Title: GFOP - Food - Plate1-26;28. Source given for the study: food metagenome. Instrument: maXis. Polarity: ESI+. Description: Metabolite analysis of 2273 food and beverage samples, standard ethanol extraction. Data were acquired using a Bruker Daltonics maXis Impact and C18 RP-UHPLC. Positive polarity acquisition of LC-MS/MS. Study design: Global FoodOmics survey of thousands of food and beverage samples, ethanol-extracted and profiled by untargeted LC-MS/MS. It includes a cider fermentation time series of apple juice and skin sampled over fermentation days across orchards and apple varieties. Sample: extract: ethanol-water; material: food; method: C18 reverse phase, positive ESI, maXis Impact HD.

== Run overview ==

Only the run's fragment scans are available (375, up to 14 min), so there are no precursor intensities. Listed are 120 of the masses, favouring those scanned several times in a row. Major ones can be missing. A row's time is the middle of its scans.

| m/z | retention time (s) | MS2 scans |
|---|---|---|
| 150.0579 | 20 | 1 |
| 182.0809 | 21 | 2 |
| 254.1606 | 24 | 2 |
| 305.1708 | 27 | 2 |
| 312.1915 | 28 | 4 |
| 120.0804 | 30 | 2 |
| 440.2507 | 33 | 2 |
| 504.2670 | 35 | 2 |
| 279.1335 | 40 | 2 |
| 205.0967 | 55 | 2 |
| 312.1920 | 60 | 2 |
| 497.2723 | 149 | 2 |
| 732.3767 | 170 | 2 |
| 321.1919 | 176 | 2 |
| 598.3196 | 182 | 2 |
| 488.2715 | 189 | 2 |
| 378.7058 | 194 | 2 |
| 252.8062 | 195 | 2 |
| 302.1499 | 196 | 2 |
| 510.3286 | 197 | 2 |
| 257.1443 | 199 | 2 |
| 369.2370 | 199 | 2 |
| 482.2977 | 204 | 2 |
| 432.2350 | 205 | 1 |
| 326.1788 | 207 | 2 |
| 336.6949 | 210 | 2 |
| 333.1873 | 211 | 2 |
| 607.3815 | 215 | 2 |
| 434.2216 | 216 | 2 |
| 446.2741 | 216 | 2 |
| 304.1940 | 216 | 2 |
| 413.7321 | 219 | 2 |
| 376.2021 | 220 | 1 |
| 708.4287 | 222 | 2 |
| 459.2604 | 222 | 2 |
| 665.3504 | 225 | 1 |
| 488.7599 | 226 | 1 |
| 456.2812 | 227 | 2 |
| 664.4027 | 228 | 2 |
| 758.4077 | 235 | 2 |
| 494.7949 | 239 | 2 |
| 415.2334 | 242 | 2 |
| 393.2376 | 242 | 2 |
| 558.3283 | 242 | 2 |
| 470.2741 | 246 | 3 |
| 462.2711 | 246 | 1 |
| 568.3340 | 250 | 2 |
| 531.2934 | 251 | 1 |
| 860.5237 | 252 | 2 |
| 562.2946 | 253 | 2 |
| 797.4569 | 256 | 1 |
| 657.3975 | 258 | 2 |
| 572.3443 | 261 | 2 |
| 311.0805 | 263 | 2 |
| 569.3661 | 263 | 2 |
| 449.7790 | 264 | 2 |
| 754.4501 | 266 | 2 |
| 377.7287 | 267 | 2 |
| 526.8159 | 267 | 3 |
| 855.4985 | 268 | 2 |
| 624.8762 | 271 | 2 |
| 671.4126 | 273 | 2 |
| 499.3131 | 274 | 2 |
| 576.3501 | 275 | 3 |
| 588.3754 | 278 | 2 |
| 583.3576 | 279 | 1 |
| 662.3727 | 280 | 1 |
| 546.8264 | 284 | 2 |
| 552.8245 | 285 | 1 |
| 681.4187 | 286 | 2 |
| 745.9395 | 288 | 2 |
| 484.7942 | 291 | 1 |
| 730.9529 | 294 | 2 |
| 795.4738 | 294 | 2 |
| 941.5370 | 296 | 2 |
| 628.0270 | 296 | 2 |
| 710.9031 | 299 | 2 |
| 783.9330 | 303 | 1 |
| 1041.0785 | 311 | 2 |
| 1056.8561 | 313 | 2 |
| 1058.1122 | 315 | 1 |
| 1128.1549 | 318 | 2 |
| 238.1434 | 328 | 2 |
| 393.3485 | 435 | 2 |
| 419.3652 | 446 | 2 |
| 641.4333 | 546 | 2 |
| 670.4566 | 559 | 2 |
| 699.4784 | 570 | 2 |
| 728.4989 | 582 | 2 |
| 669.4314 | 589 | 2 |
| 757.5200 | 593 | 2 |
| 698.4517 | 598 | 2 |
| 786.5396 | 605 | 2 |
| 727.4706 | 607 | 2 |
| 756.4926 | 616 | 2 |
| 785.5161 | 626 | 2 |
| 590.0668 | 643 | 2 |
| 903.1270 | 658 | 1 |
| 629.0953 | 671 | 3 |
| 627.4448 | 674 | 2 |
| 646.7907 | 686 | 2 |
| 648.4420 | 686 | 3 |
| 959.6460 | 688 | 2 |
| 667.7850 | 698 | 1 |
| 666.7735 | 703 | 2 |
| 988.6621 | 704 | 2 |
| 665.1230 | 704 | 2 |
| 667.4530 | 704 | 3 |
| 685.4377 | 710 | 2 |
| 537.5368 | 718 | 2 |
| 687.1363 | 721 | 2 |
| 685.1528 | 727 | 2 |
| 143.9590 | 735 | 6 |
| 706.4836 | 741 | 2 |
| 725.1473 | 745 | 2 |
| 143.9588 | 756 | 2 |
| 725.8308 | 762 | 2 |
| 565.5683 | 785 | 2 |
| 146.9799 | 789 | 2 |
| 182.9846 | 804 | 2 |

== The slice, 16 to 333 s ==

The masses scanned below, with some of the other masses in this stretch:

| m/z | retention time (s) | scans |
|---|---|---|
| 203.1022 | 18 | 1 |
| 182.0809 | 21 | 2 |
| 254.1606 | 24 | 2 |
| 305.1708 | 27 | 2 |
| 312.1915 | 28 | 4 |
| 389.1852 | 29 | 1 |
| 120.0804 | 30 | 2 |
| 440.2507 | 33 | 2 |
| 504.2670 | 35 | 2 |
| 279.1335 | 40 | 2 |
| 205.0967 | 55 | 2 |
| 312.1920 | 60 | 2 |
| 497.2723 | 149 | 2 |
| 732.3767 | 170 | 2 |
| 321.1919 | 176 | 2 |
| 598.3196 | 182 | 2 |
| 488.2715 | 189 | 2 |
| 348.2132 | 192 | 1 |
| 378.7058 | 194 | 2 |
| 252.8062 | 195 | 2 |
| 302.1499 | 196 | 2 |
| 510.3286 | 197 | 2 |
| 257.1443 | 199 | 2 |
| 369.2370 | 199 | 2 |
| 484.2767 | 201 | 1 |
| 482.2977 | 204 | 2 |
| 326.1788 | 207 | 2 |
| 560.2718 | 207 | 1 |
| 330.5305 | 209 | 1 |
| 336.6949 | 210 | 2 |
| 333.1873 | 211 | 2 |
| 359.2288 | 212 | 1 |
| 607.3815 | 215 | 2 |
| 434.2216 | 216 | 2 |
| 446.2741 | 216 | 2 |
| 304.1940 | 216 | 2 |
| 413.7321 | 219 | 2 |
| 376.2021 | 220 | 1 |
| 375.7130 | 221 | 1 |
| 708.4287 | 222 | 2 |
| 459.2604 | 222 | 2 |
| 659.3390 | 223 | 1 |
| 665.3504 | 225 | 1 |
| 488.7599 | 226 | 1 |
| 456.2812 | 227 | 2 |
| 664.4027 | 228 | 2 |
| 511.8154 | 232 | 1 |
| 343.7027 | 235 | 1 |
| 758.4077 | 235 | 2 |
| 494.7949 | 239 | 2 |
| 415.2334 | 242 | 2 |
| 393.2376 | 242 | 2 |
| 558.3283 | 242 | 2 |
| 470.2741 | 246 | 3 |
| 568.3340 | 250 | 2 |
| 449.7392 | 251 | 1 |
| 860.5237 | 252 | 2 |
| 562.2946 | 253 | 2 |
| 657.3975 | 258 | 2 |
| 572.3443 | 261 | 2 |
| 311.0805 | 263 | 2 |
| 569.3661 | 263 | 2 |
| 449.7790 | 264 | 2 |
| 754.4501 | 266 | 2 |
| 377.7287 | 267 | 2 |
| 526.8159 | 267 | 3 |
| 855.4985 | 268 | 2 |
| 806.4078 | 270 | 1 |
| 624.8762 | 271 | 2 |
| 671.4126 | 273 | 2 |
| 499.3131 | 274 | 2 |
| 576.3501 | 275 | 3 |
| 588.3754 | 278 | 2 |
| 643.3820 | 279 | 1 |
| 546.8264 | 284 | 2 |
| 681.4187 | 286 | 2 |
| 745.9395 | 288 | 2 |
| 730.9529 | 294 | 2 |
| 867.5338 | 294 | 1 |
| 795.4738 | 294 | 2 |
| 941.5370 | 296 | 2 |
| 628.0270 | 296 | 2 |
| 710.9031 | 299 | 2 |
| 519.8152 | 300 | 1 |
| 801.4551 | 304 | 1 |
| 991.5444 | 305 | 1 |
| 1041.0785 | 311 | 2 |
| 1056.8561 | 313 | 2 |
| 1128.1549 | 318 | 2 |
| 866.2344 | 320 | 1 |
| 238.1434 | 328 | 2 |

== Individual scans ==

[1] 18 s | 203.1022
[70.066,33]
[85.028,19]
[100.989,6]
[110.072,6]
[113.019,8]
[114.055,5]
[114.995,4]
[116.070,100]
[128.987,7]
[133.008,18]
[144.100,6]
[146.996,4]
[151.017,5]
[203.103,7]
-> [M+H]+ of C8H14N2O4; a weak lead is Ser-Pro, NC(CO)C(=O)N1CCCC1C(=O)O or something close to it. The call may need more than this one scan. Estimated probability 0.51.
Peak formulas, by exact mass:
203.103 precursor
116.070 C5H10NO2+
114.055 C5H8NO2+
85.028 C4H5O2+

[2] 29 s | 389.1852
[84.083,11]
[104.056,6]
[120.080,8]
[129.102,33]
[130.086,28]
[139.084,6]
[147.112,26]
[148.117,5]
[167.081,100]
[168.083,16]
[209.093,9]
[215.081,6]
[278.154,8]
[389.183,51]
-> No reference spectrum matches. No formula scored well. Low-mass fragments fit 147.112 C6H15N2O2+, 130.086 C6H12NO2+, 129.102 C6H13N2O+, 120.080 C8H10N+.

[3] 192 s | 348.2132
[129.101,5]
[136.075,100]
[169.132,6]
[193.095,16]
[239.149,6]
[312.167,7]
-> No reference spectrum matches. Ranked ion formulas (unconfirmed): C15H30N3O6+, score 0.16.

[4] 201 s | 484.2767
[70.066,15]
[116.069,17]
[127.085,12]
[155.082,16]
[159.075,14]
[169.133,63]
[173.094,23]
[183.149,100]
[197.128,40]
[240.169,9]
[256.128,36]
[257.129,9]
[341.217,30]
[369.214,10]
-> C22H38N5O7+; most likely C22H37N5O7 as [M+H]+. No structure assigned. A better scan would help confirm this. Estimated probability 0.91.
Peak formulas, by exact mass:
341.217 C16H29N4O4+
256.128 C11H18N3O4+
240.169 C12H22N3O2+
197.128 C10H17N2O2+
183.149 C10H19N2O+
173.094 C10H11N3+•
169.133 C9H17N2O+
127.085 C6H11N2O+
116.069 C5H10NO2+
70.066 C4H8N+

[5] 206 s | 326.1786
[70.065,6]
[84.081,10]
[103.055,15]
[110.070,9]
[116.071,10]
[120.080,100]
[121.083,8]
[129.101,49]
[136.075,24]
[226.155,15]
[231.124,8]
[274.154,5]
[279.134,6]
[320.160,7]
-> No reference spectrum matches. No formula scored well. Low-mass fragments fit 120.080 C8H10N+, 116.071 C5H10NO2+, 110.070 C5H8N3+, 103.055 C8H7+, 84.081 C5H10N+, 70.065 C4H8N+.

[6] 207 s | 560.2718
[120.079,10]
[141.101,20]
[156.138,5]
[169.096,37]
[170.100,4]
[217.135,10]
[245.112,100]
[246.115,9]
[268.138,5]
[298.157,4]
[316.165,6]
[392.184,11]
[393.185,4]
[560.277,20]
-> [M+H]+ of C27H37N5O8; probably CC(N)C(=O)N1CCCC1C(=O)NC(Cc1ccccc1)C(=O)N1CCCC1C(=O)NC(CCC(=O)O)C(=O)O or a near isomer. Estimated probability 0.78. Class: Polypeptides.
Peak formulas, by exact mass:
392.184 C24H26NO4+
316.165 C17H22N3O3+
298.157 C22H20N+
245.112 C10H17N2O5+
169.096 C8H13N2O2+
156.138 C9H18NO+
141.101 C7H13N2O+
120.079 C8H10N+

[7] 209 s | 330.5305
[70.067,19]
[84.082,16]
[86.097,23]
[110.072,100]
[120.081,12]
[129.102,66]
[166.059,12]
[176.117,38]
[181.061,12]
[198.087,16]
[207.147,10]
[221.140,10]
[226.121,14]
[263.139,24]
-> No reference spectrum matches. No formula scored well. Low-mass fragments fit 129.102 C6H13N2O+, 120.081 C8H10N+, 86.097 C5H12N+.

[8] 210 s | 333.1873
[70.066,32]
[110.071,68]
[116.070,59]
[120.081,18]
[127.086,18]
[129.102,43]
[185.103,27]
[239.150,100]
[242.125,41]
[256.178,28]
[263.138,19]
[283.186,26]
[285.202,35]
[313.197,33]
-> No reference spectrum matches. No formula scored well. Low-mass fragments fit 129.102 C6H13N2O+, 120.081 C8H10N+, 116.070 C5H10NO2+, 70.066 C4H8N+.

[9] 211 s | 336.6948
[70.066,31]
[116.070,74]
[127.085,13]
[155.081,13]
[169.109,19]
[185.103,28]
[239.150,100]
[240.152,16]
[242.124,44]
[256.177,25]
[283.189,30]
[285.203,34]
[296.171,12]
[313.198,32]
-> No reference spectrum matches. No formula scored well. Low-mass fragments fit 116.070 C5H10NO2+, 70.066 C4H8N+.

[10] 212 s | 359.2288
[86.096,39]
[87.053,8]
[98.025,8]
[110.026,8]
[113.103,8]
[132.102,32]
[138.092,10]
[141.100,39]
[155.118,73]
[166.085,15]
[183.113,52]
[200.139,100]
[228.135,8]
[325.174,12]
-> C16H31N4O5+; most likely C16H30N4O5 as [M+H]+. No structure assigned. Estimated probability 0.99. Class: Polypeptides.
Peak formulas, by exact mass:
200.139 C9H18N3O2+
183.113 C9H15N2O2+
166.085 C9H12NO2+
132.102 C6H14NO2+
86.096 C5H12N+

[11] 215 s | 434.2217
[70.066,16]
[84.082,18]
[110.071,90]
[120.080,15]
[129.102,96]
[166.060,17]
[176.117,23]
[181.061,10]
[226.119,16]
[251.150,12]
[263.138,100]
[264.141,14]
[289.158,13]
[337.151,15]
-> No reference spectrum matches. No formula scored well. Low-mass fragments fit 120.080 C8H10N+, 70.066 C4H8N+.

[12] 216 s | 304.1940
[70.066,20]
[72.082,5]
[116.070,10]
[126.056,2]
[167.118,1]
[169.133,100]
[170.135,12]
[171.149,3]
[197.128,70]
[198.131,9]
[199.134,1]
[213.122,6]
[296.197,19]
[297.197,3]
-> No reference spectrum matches. No formula scored well. Low-mass fragments fit 116.070 C5H10NO2+, 70.066 C4H8N+.

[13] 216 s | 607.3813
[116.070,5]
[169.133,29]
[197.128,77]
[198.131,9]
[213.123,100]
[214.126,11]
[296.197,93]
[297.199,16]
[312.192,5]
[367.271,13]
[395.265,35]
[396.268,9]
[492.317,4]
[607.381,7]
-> [M+H]+ of C30H50N6O7; a weak lead is CC(C)C(NC(=O)C1CCCN1)C(=O)NC(C(=O)NC(C(=O)N1CCCC1C(=O)N1CCCC1C(=O)O)C(C)C)C(C)C or something close to it. Estimated probability 0.65.
Peak formulas, by exact mass:
607.381 precursor
492.317 C25H42N5O5+
312.192 C15H26N3O4+
296.197 C15H26N3O3+
213.123 C10H17N2O3+
197.128 C10H17N2O2+
169.133 C9H17N2O+
116.070 C5H10NO2+

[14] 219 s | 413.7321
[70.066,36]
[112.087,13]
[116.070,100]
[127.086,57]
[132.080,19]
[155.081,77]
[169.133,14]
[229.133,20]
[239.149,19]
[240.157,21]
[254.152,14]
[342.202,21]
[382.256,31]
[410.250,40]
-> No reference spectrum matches. No formula scored well. Low-mass fragments fit 132.080 C9H10N+, 116.070 C5H10NO2+, 70.066 C4H8N+.

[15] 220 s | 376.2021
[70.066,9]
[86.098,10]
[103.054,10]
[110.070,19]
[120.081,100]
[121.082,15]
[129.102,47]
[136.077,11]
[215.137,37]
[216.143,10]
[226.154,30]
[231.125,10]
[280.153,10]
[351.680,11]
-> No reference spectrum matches. No formula scored well. Low-mass fragments fit 129.102 C6H13N2O+, 120.081 C8H10N+, 103.054 C8H7+, 70.066 C4H8N+.

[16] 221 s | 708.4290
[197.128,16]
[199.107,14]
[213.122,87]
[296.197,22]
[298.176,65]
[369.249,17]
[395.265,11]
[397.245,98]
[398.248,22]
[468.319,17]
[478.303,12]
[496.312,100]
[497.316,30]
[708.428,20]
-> [M+H]+ of C34H57N7O9; probably CC(C)C(NC(=O)C(NC(=O)C1CCCN1C(=O)C(N)C(C)O)C(C)C)C(=O)NC(C(=O)N1CCCC1C(=O)N1CCCC1C(=O)O)C(C)C or a near isomer. Estimated probability 0.79. Class: Polypeptides.
Peak formulas, by exact mass:
708.428 precursor
478.303 C24H40N5O5+
213.122 C10H17N2O3+
199.107 C9H15N2O3+
197.128 C10H17N2O2+

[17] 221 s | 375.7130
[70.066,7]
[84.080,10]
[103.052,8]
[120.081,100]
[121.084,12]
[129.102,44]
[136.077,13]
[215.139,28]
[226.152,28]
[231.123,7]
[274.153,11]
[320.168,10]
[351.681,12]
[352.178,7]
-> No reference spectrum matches. No formula scored well. Low-mass fragments fit 120.081 C8H10N+, 84.080 C5H10N+, 70.066 C4H8N+.

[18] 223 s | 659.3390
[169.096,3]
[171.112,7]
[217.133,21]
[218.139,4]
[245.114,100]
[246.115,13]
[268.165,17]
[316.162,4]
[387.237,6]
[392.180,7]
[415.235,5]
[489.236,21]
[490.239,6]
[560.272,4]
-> [M+H]+ of C32H46N6O9; probably CC(NC(=O)C(N)C(C)C)C(=O)N1CCCC1C(=O)NC(Cc1ccccc1)C(=O)N1CCCC1C(=O)NC(CCC(=O)O)C(=O)O or a near isomer. Estimated probability 0.80.
Peak formulas, by exact mass:
392.180 C19H26N3O6+
268.165 C13H22N3O3+
217.133 C13H17N2O+
171.112 C8H15N2O2+

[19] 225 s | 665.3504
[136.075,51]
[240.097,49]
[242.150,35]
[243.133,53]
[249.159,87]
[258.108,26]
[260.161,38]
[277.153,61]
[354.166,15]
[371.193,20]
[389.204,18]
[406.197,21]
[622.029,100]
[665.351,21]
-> C31H49N6O10+; most likely C31H48N6O10 as [M+H]+. No structure assigned. Estimated probability 0.99.
Peak formulas, by exact mass:
665.351 precursor
406.197 C20H28N3O6+
354.166 C16H24N3O6+
277.153 C15H21N2O3+
258.108 C10H16N3O5+
249.159 C14H21N2O2+
242.150 C11H20N3O3+
240.097 C10H14N3O4+
136.075 C8H10NO+
Candidates for C31H48N6O10 [M+H]+, with the chance of each:
0.07 CC(C)CC(NC(=O)C(CCC(N)=O)NC(=O)C(CCC(=O)O)NC(=O)C(CC(C)C)NC(=O)C(N)Cc1ccc(O)cc1)C(=O)O (in silico)
0.04 CCC(C)C(NC(=O)C(CCC(N)=O)NC(=O)C(CCC(=O)O)NC(=O)C(CC(C)C)NC(=O)C(N)Cc1ccc(O)cc1)C(=O)O (in silico)
0.03 CCC(C)C(NC(=O)C(N)Cc1ccc(O)cc1)C(=O)NC(CCC(=O)O)C(=O)NC(CCC(N)=O)C(=O)NC(CC(C)C)C(=O)O (in silico)
0.86 none of these

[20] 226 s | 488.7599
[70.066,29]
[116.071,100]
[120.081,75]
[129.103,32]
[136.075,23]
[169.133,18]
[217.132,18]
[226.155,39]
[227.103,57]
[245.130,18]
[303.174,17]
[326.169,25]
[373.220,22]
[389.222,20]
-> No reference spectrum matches. No formula scored well. Low-mass fragments fit 129.103 C6H13N2O+, 120.081 C8H10N+, 116.071 C5H10NO2+, 70.066 C4H8N+.

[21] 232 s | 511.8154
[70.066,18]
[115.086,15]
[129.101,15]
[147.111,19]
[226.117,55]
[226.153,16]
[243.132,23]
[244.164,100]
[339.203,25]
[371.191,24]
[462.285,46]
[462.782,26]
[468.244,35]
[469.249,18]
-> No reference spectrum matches. No formula scored well. Low-mass fragments fit 115.086 C5H11N2O+.

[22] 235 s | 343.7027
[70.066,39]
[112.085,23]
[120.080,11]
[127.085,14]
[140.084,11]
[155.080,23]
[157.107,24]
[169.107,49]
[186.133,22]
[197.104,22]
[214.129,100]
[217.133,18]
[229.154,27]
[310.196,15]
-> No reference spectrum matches. No formula scored well. Low-mass fragments fit 120.080 C8H10N+, 70.066 C4H8N+.

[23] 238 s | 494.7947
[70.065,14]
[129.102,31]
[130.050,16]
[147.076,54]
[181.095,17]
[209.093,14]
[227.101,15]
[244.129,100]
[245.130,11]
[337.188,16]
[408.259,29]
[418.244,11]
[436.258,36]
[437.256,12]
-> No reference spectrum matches. No formula scored well. Low-mass fragments fit 130.050 C5H8NO3+, 129.102 C6H13N2O+, 70.065 C4H8N+.

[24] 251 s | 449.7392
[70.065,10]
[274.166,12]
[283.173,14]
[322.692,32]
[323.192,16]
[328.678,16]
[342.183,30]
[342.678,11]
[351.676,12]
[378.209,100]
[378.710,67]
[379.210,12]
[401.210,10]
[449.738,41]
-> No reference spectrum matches. No formula scored well. Low-mass fragments fit 70.065 C4H8N+.

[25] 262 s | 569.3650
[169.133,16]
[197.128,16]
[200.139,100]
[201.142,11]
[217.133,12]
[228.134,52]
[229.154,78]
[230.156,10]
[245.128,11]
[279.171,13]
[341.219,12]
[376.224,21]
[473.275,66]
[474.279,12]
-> C27H49N6O7+; most likely C27H48N6O7 as [M+H]+. No structure assigned. Estimated probability 0.87. Class: Polypeptides.
Peak formulas, by exact mass:
473.275 C25H37N4O5+
279.171 C15H23N2O3+
245.128 C14H17N2O2+
229.154 C11H21N2O3+
228.134 C10H18N3O3+
217.133 C13H17N2O+
200.139 C9H18N3O2+
197.128 C10H17N2O2+
169.133 C9H17N2O+

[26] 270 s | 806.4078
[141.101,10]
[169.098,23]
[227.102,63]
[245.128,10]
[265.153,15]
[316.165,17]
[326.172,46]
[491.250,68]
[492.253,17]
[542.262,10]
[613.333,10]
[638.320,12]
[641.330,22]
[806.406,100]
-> [M+H]+ of C41H55N7O10; probably CC(N)C(=O)N1CCCC1C(=O)NC(Cc1ccccc1)C(=O)N1CCCC1C(=O)NC(CCC(=O)O)C(=O)NC(C(=O)NC(Cc1ccccc1)C(=O)O)C(C)C or a near isomer. Estimated probability 0.74. Class: Carboxylic acids and derivatives.
Peak formulas, by exact mass:
806.406 precursor
316.165 C17H22N3O3+
265.153 C14H21N2O3+
245.128 C14H17N2O2+
141.101 C7H13N2O+

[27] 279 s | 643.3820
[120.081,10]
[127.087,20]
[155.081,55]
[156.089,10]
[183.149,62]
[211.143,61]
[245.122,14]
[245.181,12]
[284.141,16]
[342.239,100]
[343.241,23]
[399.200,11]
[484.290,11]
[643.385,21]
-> C33H51N6O7+; most likely C33H50N6O7 as [M+H]+. No structure assigned. Estimated probability 0.81.
Peak formulas, by exact mass:
643.385 precursor
484.290 C26H38N5O4+
284.141 C21H18N+
211.143 C11H19N2O2+
183.149 C10H19N2O+
155.081 C7H11N2O2+
127.087 C6H11N2O+
120.081 C8H10N+
Candidates for C33H50N6O7 [M+H]+, with the chance of each:
0.09 CCC(C)C(NC(=O)C(NC(=O)C1CCCN1C(=O)C(Cc1ccccc1)NC(=O)C1CCCN1C(=O)CN)C(C)CC)C(=O)O
0.03 CCC(C)C(NC(=O)C1CCCN1C(=O)C(Cc1ccccc1)NC(=O)C1CCCN1C(=O)CN)C(=O)NC(CC(C)C)C(=O)O
0.88 none of these

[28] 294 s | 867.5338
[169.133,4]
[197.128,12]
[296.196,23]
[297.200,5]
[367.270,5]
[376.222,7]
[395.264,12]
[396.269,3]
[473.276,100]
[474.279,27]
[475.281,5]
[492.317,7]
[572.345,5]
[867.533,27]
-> C45H71N8O9+; most likely C45H70N8O9 as [M+H]+. No structure assigned. Estimated probability 0.81.
Peak formulas, by exact mass:
867.533 precursor
296.196 C15H26N3O3+
197.128 C10H17N2O2+
169.133 C9H17N2O+

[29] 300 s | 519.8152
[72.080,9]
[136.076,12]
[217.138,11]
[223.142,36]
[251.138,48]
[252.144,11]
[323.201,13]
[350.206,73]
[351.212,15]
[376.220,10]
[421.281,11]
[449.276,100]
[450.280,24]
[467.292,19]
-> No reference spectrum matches. No formula scored well. Low-mass fragments fit 136.076 C8H10NO+, 72.080 C4H10N+.

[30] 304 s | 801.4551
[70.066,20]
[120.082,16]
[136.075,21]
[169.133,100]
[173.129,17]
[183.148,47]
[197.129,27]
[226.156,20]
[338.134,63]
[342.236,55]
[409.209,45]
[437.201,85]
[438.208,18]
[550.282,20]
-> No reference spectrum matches. No formula scored well. Low-mass fragments fit 169.133 C9H17N2O+, 70.066 C4H8N+.

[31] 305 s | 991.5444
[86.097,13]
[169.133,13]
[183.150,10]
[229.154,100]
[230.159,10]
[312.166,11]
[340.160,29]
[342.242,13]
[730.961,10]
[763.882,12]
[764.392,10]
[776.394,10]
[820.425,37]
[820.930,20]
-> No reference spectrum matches. No formula scored well. Low-mass fragments fit 86.097 C5H12N+.

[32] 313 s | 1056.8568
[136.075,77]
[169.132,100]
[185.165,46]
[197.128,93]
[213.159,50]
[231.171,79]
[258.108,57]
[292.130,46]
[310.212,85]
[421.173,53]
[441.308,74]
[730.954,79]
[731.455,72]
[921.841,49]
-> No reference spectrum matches. No formula scored well.

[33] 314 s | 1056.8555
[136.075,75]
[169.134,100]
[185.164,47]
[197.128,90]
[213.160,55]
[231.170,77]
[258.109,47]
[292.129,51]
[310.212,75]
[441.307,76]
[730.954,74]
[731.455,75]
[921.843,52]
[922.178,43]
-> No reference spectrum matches. No formula scored well. Low-mass fragments fit 169.134 C9H17N2O+.

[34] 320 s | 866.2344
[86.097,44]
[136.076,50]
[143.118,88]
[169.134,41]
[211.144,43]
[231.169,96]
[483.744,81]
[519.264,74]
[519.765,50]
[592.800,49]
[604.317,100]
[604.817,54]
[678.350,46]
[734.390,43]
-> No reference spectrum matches. No formula scored well. Low-mass fragments fit 169.134 C9H17N2O+, 136.076 C8H10NO+, 86.097 C5H12N+.

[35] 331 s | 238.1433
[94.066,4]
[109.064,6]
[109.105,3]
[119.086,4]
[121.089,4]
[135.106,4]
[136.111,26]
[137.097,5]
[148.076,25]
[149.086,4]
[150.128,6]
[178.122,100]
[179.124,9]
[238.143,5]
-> C13H20NO3+; most likely C13H19NO3 as [M+H]+. No structure assigned. Estimated probability 0.89.
Peak formulas, by exact mass:
238.143 precursor
178.122 C11H16NO+
150.128 C10H16N+
148.076 C9H10NO+
136.111 C9H14N+
119.086 C9H11+
109.064 C7H9O+
94.066 C6H8N+

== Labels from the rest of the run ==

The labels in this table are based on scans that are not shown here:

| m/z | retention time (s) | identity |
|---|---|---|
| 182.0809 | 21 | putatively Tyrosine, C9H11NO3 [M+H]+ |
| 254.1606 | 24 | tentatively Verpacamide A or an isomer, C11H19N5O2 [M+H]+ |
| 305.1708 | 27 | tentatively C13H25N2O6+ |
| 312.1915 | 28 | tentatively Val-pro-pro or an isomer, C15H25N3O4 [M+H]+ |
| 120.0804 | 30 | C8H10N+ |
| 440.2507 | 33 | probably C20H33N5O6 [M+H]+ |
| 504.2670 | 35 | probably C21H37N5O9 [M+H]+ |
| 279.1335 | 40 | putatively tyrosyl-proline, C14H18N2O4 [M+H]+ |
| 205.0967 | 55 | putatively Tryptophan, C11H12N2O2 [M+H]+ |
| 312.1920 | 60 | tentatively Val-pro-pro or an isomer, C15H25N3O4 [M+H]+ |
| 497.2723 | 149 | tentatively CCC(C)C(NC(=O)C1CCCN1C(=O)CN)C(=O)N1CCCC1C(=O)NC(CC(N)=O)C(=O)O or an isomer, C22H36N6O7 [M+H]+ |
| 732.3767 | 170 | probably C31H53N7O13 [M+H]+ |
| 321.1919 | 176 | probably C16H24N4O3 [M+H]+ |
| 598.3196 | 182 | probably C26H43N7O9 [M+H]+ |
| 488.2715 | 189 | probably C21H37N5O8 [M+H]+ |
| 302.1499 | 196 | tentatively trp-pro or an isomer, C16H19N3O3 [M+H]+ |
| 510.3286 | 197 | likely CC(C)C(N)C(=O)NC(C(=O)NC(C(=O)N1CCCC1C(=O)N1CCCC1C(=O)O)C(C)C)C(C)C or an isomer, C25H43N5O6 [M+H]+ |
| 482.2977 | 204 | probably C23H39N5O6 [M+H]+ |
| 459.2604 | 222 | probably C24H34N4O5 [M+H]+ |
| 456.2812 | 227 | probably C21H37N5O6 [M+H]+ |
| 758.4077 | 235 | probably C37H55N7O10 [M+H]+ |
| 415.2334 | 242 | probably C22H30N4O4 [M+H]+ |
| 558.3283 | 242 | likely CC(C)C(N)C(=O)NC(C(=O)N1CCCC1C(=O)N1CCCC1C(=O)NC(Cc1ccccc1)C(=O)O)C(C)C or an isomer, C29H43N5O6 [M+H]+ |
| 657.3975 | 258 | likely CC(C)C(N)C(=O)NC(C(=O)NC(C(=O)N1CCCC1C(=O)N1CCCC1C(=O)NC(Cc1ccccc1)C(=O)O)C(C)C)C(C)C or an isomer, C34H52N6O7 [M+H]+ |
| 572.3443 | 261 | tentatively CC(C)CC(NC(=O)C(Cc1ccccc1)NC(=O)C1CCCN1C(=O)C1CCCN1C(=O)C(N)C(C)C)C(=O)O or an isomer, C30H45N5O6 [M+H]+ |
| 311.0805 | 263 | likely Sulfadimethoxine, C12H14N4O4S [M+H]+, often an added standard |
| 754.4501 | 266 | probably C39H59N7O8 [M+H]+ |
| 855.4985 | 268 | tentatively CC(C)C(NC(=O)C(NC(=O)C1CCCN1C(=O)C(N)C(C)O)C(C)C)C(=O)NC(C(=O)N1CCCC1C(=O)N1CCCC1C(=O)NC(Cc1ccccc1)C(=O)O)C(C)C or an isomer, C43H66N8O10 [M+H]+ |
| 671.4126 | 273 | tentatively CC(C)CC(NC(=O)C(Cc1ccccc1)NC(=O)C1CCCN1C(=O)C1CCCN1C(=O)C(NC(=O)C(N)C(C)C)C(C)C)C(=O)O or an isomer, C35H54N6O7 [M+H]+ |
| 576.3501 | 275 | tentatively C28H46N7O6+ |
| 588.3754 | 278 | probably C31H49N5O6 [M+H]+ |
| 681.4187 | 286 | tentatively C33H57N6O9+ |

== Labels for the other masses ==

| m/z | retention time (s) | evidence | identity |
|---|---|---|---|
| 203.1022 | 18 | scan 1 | tentatively Ser-Pro or an isomer, C8H14N2O4 [M+H]+ |
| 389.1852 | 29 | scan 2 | unassigned |
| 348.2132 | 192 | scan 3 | unassigned |
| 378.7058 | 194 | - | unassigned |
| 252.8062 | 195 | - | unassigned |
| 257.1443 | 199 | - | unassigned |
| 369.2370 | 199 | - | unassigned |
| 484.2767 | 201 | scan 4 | probably C22H37N5O7 [M+H]+ |
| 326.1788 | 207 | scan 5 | unassigned |
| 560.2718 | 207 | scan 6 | likely CC(N)C(=O)N1CCCC1C(=O)NC(Cc1ccccc1)C(=O)N1CCCC1C(=O)NC(CCC(=O)O)C(=O)O or an isomer, C27H37N5O8 [M+H]+ |
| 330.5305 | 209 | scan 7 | unassigned |
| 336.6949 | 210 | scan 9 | unassigned |
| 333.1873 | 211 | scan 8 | unassigned |
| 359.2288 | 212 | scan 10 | probably C16H30N4O5 [M+H]+ |
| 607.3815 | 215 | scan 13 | tentatively CC(C)C(NC(=O)C1CCCN1)C(=O)NC(C(=O)NC(C(=O)N1CCCC1C(=O)N1CCCC1C(=O)O)C(C)C)C(C)C or an isomer, C30H50N6O7 [M+H]+ |
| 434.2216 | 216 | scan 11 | unassigned |
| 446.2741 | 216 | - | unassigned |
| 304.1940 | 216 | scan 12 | unassigned |
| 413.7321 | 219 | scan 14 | unassigned |
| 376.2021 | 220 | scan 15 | unassigned |
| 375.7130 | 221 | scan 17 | unassigned |
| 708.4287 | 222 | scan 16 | likely CC(C)C(NC(=O)C(NC(=O)C1CCCN1C(=O)C(N)C(C)O)C(C)C)C(=O)NC(C(=O)N1CCCC1C(=O)N1CCCC1C(=O)O)C(C)C or an isomer, C34H57N7O9 [M+H]+ |
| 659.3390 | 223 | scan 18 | likely CC(NC(=O)C(N)C(C)C)C(=O)N1CCCC1C(=O)NC(Cc1ccccc1)C(=O)N1CCCC1C(=O)NC(CCC(=O)O)C(=O)O or an isomer, C32H46N6O9 [M+H]+ |
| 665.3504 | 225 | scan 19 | probably C31H48N6O10 [M+H]+ |
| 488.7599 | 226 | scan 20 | unassigned |
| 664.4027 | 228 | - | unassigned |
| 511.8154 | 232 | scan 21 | unassigned |
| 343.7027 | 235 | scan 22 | unassigned |
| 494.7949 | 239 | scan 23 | unassigned |
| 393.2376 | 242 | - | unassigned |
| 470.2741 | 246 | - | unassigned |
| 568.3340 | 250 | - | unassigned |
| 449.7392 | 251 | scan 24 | unassigned |
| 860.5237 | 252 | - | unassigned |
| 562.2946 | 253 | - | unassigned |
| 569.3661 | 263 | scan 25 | probably C27H48N6O7 [M+H]+ |
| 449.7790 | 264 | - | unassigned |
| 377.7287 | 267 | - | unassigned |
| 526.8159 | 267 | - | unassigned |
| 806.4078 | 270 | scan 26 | likely CC(N)C(=O)N1CCCC1C(=O)NC(Cc1ccccc1)C(=O)N1CCCC1C(=O)NC(CCC(=O)O)C(=O)NC(C(=O)NC(Cc1ccccc1)C(=O)O)C(C)C or an isomer, C41H55N7O10 [M+H]+ |
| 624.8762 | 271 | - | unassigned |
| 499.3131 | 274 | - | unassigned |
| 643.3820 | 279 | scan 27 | probably C33H50N6O7 [M+H]+ |
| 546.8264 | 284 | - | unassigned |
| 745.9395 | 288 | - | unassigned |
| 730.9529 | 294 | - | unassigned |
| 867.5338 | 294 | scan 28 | probably C45H70N8O9 [M+H]+ |
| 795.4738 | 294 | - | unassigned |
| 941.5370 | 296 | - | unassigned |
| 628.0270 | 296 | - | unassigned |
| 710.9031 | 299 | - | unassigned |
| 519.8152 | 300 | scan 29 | unassigned |
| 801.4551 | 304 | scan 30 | unassigned |
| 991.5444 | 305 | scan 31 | unassigned |
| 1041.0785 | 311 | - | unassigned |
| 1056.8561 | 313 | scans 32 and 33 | unassigned |
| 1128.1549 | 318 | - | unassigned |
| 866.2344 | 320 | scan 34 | unassigned |
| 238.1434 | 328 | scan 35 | probably C13H19NO3 [M+H]+ |